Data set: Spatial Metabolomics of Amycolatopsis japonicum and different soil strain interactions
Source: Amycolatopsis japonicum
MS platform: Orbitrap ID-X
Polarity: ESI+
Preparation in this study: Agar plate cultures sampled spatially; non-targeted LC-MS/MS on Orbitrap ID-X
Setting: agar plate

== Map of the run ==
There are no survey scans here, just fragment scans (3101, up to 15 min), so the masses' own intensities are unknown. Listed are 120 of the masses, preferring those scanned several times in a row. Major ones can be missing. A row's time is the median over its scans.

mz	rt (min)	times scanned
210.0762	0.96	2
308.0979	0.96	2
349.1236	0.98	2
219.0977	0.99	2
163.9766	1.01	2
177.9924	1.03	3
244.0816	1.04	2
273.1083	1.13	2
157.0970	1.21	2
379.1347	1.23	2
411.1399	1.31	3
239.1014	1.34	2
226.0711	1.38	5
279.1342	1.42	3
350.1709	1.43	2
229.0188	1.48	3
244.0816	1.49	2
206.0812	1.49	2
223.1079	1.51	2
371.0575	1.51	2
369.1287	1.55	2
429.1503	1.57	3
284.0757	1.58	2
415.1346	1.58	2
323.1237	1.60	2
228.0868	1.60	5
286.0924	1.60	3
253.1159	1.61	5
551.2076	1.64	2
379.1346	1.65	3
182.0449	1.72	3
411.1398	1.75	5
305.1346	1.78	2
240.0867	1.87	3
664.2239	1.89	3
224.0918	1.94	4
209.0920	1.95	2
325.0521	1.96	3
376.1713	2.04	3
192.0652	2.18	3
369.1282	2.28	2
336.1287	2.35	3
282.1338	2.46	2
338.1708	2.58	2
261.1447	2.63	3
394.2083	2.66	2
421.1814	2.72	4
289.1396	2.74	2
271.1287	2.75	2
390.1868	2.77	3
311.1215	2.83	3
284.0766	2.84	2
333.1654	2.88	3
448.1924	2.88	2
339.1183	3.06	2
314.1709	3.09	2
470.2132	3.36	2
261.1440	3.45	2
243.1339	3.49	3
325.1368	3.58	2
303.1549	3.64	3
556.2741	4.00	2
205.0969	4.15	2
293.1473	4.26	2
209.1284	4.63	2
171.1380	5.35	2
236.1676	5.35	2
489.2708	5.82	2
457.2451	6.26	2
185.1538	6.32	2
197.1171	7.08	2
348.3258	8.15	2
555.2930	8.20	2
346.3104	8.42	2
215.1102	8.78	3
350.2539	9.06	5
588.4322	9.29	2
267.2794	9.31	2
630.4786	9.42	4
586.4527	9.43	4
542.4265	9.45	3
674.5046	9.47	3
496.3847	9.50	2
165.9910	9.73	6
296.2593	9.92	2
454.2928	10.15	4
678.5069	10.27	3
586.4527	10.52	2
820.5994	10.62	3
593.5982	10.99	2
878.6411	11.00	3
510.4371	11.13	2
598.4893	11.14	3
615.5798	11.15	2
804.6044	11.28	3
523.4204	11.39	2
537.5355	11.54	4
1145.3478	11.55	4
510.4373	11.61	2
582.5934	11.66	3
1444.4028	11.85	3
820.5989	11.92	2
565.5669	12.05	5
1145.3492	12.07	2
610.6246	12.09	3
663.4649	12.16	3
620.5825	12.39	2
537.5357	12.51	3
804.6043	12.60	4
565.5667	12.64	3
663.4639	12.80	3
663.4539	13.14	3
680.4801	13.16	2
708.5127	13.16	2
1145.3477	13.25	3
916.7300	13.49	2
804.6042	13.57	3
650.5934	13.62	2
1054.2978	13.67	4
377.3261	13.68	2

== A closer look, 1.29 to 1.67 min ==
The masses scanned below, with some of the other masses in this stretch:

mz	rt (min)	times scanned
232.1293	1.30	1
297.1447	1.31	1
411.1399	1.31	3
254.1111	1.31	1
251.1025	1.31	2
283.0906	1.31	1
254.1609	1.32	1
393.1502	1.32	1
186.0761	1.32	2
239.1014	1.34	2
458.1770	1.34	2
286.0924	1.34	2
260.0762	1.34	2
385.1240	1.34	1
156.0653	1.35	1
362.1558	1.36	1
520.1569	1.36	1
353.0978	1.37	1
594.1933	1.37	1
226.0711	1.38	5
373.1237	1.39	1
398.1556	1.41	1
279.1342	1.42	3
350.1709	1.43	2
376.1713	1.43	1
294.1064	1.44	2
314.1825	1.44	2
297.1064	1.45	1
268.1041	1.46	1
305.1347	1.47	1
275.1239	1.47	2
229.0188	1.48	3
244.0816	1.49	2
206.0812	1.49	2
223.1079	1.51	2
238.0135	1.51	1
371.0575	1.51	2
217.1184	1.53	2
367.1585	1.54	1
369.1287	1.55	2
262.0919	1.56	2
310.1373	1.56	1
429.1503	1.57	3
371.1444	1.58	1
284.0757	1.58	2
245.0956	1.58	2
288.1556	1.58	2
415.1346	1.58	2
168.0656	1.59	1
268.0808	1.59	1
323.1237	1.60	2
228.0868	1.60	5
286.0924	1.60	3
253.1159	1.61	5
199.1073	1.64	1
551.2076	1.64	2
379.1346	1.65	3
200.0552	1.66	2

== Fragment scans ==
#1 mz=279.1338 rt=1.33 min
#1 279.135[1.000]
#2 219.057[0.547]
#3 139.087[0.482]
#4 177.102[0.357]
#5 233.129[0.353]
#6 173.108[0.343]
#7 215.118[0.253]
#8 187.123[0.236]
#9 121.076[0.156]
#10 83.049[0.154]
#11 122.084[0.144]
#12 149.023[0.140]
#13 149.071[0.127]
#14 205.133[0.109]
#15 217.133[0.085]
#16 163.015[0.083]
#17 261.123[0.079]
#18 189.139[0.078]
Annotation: Ion formula probably C14H19N2O4+.

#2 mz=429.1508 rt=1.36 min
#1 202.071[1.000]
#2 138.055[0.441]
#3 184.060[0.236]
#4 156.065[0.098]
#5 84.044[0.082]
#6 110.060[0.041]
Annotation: Assigned ions: 202.071 C8H12NO5+, 184.060 C8H10NO4+, 156.065 C7H10NO3+, 138.055 C7H8NO2+. Ion formula probably C18H25N2O10+.

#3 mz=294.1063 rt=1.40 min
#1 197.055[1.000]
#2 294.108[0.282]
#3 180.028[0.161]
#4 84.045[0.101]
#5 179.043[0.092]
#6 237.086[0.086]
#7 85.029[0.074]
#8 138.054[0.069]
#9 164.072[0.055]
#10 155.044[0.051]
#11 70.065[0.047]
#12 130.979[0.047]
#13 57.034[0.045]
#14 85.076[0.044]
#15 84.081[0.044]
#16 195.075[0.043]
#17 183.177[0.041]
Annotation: C11H17N3NaO5+; most likely C11H17N3O5 as [M+Na]+. No structure assigned. This ion alone may not settle the call.

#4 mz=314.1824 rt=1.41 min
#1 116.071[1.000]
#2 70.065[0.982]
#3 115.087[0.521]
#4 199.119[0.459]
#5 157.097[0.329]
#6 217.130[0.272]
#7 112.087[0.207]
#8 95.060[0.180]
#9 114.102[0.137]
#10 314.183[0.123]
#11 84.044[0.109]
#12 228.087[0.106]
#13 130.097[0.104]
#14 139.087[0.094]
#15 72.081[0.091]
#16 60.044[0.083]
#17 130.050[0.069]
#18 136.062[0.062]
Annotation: C13H24N5O4+; most likely C13H23N5O4 as [M+H]+. No structure assigned. Class: Polypeptides.
Candidates for C13H23N5O4 [M+H]+, with the chance of each: CC(=O)NC(CCCNC(=N)N)C(=O)N1CCCC1C(=O)O (in silico) 21%; something else 79%

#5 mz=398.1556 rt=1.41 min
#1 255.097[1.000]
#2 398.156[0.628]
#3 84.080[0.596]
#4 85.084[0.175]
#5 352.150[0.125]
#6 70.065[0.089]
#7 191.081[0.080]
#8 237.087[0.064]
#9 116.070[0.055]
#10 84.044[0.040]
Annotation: Fragments: 352.150 C16H22N3O6+, 255.097 C11H15N2O5+, 84.080 C5H10N+, 70.065 C4H8N+. Formula C17H23N3O8 ([M+H]+), rings plus double bonds: 8. No structure assigned.

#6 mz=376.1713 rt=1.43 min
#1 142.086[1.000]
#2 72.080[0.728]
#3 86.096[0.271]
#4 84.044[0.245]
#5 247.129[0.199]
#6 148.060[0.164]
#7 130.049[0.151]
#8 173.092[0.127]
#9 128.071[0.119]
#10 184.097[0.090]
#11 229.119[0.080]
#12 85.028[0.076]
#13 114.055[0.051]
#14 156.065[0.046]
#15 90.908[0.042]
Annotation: Assigned ions: 142.086 C7H12NO2+, 86.096 C5H12N+, 72.080 C4H10N+. C15H26N3O8+; most likely C15H25N3O8 as [M+H]+. No structure assigned.
Candidates for C15H25N3O8 [M+H]+, with the chance of each: Val-Glu-Glu, CC(C)C(N)C(=O)NC(CCC(=O)O)C(=O)NC(CCC(=O)O)C(=O)O 20%; something else 80%

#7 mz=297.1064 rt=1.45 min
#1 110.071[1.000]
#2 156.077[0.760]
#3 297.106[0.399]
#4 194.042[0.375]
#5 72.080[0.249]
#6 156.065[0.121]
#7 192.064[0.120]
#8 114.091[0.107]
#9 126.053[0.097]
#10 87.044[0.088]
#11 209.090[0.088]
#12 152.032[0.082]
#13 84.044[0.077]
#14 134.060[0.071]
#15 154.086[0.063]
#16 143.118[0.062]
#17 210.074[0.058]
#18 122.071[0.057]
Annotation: C11H18N2NaO6+; most likely C11H18N2O6 as [M+Na]+. No structure assigned. Class: Carboxylic acids and derivatives. This ion alone may not settle the call.

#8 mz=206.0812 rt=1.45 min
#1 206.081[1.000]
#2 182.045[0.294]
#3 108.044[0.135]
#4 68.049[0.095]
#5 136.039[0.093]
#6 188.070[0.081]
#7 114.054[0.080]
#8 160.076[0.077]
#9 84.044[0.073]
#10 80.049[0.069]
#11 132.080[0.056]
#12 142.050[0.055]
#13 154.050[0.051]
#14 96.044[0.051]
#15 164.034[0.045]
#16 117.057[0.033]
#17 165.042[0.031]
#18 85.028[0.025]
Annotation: Ion formula C11H12NO3+; adduct and structure open.

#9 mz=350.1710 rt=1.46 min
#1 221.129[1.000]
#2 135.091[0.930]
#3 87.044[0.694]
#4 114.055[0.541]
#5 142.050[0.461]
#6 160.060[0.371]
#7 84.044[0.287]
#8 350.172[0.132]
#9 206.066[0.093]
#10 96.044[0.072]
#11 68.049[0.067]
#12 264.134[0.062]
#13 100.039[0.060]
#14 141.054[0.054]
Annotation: Ion formula probably C17H24N3O5+. This ion alone may not settle the call.

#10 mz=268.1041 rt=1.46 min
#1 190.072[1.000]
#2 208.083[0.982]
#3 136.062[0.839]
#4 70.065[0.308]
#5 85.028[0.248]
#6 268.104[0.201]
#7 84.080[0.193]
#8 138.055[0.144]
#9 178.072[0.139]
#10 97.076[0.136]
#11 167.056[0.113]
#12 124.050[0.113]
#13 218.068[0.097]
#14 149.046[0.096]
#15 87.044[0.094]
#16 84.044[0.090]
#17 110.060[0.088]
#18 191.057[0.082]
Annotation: C10H14N5O4+; most likely C10H13N5O4 as [M+H]+. No structure assigned.

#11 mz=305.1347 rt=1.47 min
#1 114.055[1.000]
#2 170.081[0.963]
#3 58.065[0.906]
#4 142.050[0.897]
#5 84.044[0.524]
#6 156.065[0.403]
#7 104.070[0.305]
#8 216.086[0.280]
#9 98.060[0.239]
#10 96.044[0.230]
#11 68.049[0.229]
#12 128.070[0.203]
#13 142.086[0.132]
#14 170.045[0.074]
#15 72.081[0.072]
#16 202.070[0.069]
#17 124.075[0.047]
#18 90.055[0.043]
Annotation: C12H21N2O7+; most likely C12H20N2O7 as [M+H]+. No structure assigned. Class: Carboxylic acids and derivatives.

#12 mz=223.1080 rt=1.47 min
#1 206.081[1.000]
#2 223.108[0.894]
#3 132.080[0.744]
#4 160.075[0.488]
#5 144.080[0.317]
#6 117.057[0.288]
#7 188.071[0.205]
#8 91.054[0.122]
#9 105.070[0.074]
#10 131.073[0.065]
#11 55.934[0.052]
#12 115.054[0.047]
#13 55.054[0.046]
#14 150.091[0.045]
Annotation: Ion formula C11H15N2O3+; adduct and structure open. Class: Indoles and derivatives.

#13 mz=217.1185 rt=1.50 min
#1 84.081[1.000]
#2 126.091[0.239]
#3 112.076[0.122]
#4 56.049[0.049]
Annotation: Fragment formulas: 126.091 C7H12NO+, 112.076 C6H10NO+, 84.081 C5H10N+. C9H17N2O4+; most likely C9H16N2O4 as [M+H]+. No structure assigned. Class: Carboxylic acids and derivatives.
Candidates for C9H16N2O4 [M+H]+, with the chance of each: 2,5-Bis(acetylamino)pentanoic acid, CC(=O)NCCCC(NC(C)=O)C(=O)O 8%; CCC(=O)NCCC(NC(C)=O)C(=O)O (in silico) 3%; something else 89%

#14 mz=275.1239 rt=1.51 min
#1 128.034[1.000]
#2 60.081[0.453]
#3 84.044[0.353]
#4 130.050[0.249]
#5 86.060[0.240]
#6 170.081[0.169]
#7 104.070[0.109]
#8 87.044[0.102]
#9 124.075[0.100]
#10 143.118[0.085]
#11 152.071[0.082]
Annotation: Comes out with scan 7, and together they fit one molecule, C11H18N2O6, as [M+Na]+ there and [M+H]+ here. That would make the ion C11H19N2O6+.

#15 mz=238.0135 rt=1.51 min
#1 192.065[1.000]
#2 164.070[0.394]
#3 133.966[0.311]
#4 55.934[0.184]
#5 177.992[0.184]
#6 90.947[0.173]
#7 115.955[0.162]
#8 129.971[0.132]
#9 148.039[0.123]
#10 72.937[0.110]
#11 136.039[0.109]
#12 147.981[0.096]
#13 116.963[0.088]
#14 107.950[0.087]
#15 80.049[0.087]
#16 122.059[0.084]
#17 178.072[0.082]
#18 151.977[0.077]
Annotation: Probably not a sample metabolite as such: iron adduct ion, FeC6H14O6+. A better scan would help confirm this.

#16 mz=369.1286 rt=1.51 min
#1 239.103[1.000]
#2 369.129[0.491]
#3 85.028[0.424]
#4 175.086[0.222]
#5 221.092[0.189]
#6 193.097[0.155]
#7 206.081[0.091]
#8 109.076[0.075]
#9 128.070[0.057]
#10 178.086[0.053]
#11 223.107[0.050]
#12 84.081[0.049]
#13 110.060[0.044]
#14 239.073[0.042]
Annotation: Formula candidates: C16H21N2O8+, score 0.25. Mass differences fit C6H8O6 to 193.097. Low-mass fragments fit 128.070 C6H10NO2+, 109.076 C6H9N2+, 85.028 C4H5O2+.

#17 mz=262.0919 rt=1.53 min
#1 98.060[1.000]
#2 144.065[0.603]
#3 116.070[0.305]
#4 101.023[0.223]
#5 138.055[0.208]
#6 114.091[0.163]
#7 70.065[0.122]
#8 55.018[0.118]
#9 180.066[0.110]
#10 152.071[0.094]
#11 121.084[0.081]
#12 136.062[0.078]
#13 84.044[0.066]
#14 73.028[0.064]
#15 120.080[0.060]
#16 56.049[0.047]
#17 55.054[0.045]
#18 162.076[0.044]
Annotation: Assigned product ions: 144.065 C6H10NO3+, 98.060 C5H8NO+. Likely 2-(3-carboxypropanoylamino)hexanedioic acid, O=C(O)CCCC(NC(=O)CCC(=O)O)C(=O)O (C10H15NO7, [M+H]+). Class: Carboxylic acids and derivatives.
Candidates for C10H15NO7 [M+H]+, with the chance of each: 2-(3-carboxypropanoylamino)hexanedioic acid, O=C(O)CCCC(NC(=O)CCC(=O)O)C(=O)O 74%; something else 26%

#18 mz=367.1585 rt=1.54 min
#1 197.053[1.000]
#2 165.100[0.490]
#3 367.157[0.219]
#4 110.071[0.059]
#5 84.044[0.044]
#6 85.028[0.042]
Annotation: Formula candidates: C14H24N4NaO6+, score 0.09. Low-mass fragments fit 110.071 C5H8N3+.

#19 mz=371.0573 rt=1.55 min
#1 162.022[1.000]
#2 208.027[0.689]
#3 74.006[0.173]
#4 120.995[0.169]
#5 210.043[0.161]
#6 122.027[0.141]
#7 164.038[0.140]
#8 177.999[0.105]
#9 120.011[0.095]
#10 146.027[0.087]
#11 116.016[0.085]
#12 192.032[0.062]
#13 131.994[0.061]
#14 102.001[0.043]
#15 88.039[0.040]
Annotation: Assigned product ions: 210.043 C6H12NO5S+, 208.027 C6H10NO5S+, 162.022 C5H8NO3S+, 122.027 C3H8NO2S+, 120.995 C3H5O3S+, 74.006 C2H4NS+. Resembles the [M+H]+ spectrum of N,N'-Diacetyl-L-cystine (CC(=O)NC(CSSCC(NC(C)=O)C(=O)O)C(=O)O, m/z 325.0523); the precursor differs by +CH2O2. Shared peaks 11, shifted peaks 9. Likely C11H18N2O8S2, observed as [M+H]+. The link is tentative.

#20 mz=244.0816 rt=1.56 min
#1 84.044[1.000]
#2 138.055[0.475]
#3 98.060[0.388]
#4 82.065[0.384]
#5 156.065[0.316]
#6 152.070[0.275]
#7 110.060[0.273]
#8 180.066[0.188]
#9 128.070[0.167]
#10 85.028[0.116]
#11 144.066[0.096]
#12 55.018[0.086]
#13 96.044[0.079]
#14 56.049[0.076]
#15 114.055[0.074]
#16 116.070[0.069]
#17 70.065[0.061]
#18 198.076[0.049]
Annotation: Ion formula C10H14NO6+; adduct and structure open.
Candidates for C10H13NO6 [M+H]+, with the chance of each: 2-(2,6-dioxopiperidin-1-yl)pentanedioic acid, O=C(O)CCC(C(=O)O)N1C(=O)CCCC1=O 11%; something else 89%

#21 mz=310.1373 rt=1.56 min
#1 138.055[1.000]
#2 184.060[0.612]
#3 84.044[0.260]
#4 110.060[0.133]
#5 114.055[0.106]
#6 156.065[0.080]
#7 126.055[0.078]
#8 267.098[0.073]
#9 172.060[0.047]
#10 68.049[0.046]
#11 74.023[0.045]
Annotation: C12H21N3NaO5+; most likely C12H21N3O5 as [M+Na]+. No structure assigned. A better scan would help confirm this.
Candidates for C12H21N3O5 [M+Na]+, with the chance of each: CC(=O)NCCCCC(NC(=O)CNC(C)=O)C(=O)O (in silico) 15%; something else 85%

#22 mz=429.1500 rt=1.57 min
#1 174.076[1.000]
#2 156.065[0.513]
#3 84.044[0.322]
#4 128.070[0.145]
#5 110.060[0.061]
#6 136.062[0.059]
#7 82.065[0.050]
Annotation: Formula candidates: C18H25N2O10+, score 0.81. The first would be C18H24N2O10 as [M+H]+. If C18H25N2O10+: peaks explained: 174.076 C7H12NO4+, 156.065 C7H10NO3+, 128.070 C6H10NO2+, 110.060 C6H8NO+, 84.044 C4H6NO+, 82.065 C5H8N+.

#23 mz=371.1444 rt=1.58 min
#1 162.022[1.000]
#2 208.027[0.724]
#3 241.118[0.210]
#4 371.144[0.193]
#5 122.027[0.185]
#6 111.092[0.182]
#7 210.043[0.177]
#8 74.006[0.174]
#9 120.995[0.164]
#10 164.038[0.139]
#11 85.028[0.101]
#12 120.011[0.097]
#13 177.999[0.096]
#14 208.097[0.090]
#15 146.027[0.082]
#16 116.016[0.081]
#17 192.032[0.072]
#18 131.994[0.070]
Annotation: Low-mass fragments fit 111.092 C6H11N2+, 85.028 C4H5O2+.

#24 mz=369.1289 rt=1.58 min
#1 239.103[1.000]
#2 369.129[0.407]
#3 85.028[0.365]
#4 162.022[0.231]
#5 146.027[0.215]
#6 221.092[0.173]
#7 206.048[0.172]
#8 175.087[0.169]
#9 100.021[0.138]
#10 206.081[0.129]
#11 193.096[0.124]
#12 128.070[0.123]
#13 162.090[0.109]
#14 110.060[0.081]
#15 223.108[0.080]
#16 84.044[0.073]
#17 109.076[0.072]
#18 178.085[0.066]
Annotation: Mass differences fit C6H8O6 to 193.096. Low-mass fragments fit 128.070 C6H10NO2+, 110.060 C6H8NO+, 109.076 C6H9N2+, 85.028 C4H5O2+, 84.044 C4H6NO+.

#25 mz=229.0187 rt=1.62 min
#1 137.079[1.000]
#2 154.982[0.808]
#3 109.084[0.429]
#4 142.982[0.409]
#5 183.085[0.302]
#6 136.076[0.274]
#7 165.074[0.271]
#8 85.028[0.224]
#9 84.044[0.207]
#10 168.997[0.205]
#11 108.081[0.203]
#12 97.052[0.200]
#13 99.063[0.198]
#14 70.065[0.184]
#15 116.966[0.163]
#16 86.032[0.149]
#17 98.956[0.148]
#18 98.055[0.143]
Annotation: Mass differences fit C2H4O2 to 168.997.

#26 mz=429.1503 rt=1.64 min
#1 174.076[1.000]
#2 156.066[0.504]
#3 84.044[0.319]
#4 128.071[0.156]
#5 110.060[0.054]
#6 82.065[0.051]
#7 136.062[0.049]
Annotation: Ion formula probably C18H25N2O10+. This ion alone may not settle the call.

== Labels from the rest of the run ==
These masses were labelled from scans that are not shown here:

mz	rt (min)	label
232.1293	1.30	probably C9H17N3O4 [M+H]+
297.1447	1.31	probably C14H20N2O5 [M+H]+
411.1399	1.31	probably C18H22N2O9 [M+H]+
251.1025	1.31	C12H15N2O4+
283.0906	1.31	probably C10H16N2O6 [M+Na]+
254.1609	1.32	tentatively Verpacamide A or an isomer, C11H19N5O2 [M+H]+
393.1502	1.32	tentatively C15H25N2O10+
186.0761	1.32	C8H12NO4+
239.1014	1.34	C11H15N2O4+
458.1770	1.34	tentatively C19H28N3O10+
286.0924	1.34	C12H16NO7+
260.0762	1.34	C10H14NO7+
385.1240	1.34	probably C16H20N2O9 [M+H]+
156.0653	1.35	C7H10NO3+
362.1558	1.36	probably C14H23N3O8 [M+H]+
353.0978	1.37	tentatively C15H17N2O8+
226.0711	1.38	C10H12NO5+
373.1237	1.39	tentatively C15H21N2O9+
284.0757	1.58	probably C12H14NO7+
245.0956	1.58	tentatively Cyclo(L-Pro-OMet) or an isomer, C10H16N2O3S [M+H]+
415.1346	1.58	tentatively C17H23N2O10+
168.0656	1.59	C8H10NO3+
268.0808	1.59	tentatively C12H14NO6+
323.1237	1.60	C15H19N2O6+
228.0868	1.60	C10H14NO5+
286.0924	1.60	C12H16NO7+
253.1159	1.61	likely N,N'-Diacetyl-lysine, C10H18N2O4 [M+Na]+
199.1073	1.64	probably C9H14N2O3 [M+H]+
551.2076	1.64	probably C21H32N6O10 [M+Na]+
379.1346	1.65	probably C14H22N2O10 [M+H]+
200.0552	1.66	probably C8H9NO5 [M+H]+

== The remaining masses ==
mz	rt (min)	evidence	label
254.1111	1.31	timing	probably [M+Na]+ of the molecule that gives 232.1293 (C9H17N3O4)
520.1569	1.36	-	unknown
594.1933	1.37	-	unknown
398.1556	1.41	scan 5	probably C17H23N3O8 [M+H]+
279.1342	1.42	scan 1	tentatively C14H19N2O4+
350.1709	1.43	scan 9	tentatively C17H24N3O5+
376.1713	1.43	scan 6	probably C15H25N3O8 [M+H]+
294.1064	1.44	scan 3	probably C11H17N3O5 [M+Na]+
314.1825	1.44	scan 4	probably C13H23N5O4 [M+H]+
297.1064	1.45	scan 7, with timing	probably [M+Na]+ of the molecule that gives 275.1239 (C11H18N2O6)
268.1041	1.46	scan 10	probably C10H13N5O4 [M+H]+
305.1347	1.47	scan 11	probably C12H20N2O7 [M+H]+
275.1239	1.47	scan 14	probably C11H18N2O6 [M+H]+
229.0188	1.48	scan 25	unknown
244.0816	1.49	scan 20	C10H14NO6+
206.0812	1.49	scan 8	C11H12NO3+
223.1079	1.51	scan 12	C11H15N2O3+
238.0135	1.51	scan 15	probably an iron adduct ion
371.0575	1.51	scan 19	probably C11H18N2O8S2 [M+H]+
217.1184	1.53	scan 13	probably C9H16N2O4 [M+H]+
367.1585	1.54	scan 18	unknown
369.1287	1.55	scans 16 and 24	unknown
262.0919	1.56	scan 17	likely 2-(3-carboxypropanoylamino)hexanedioic acid, C10H15NO7 [M+H]+
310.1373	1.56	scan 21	probably C12H21N3O5 [M+Na]+
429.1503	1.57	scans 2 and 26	tentatively C18H25N2O10+
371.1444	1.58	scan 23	unknown
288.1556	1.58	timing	probably [M+H]+ of the molecule that gives 310.1373 (C12H21N3O5)

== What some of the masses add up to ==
- At 1.30 min, 2 masses probably come from one molecule, C9H17N3O4: 232.1293 [M+H]+ and 254.1111 [M+Na]+.
- At 1.47 min, 2 masses probably come from one molecule, C11H18N2O6: 275.1239 [M+H]+ and 297.1064 [M+Na]+.
- At 1.56 min, 2 masses probably come from one molecule, C12H21N3O5: 310.1373 [M+Na]+ and 288.1556 [M+H]+.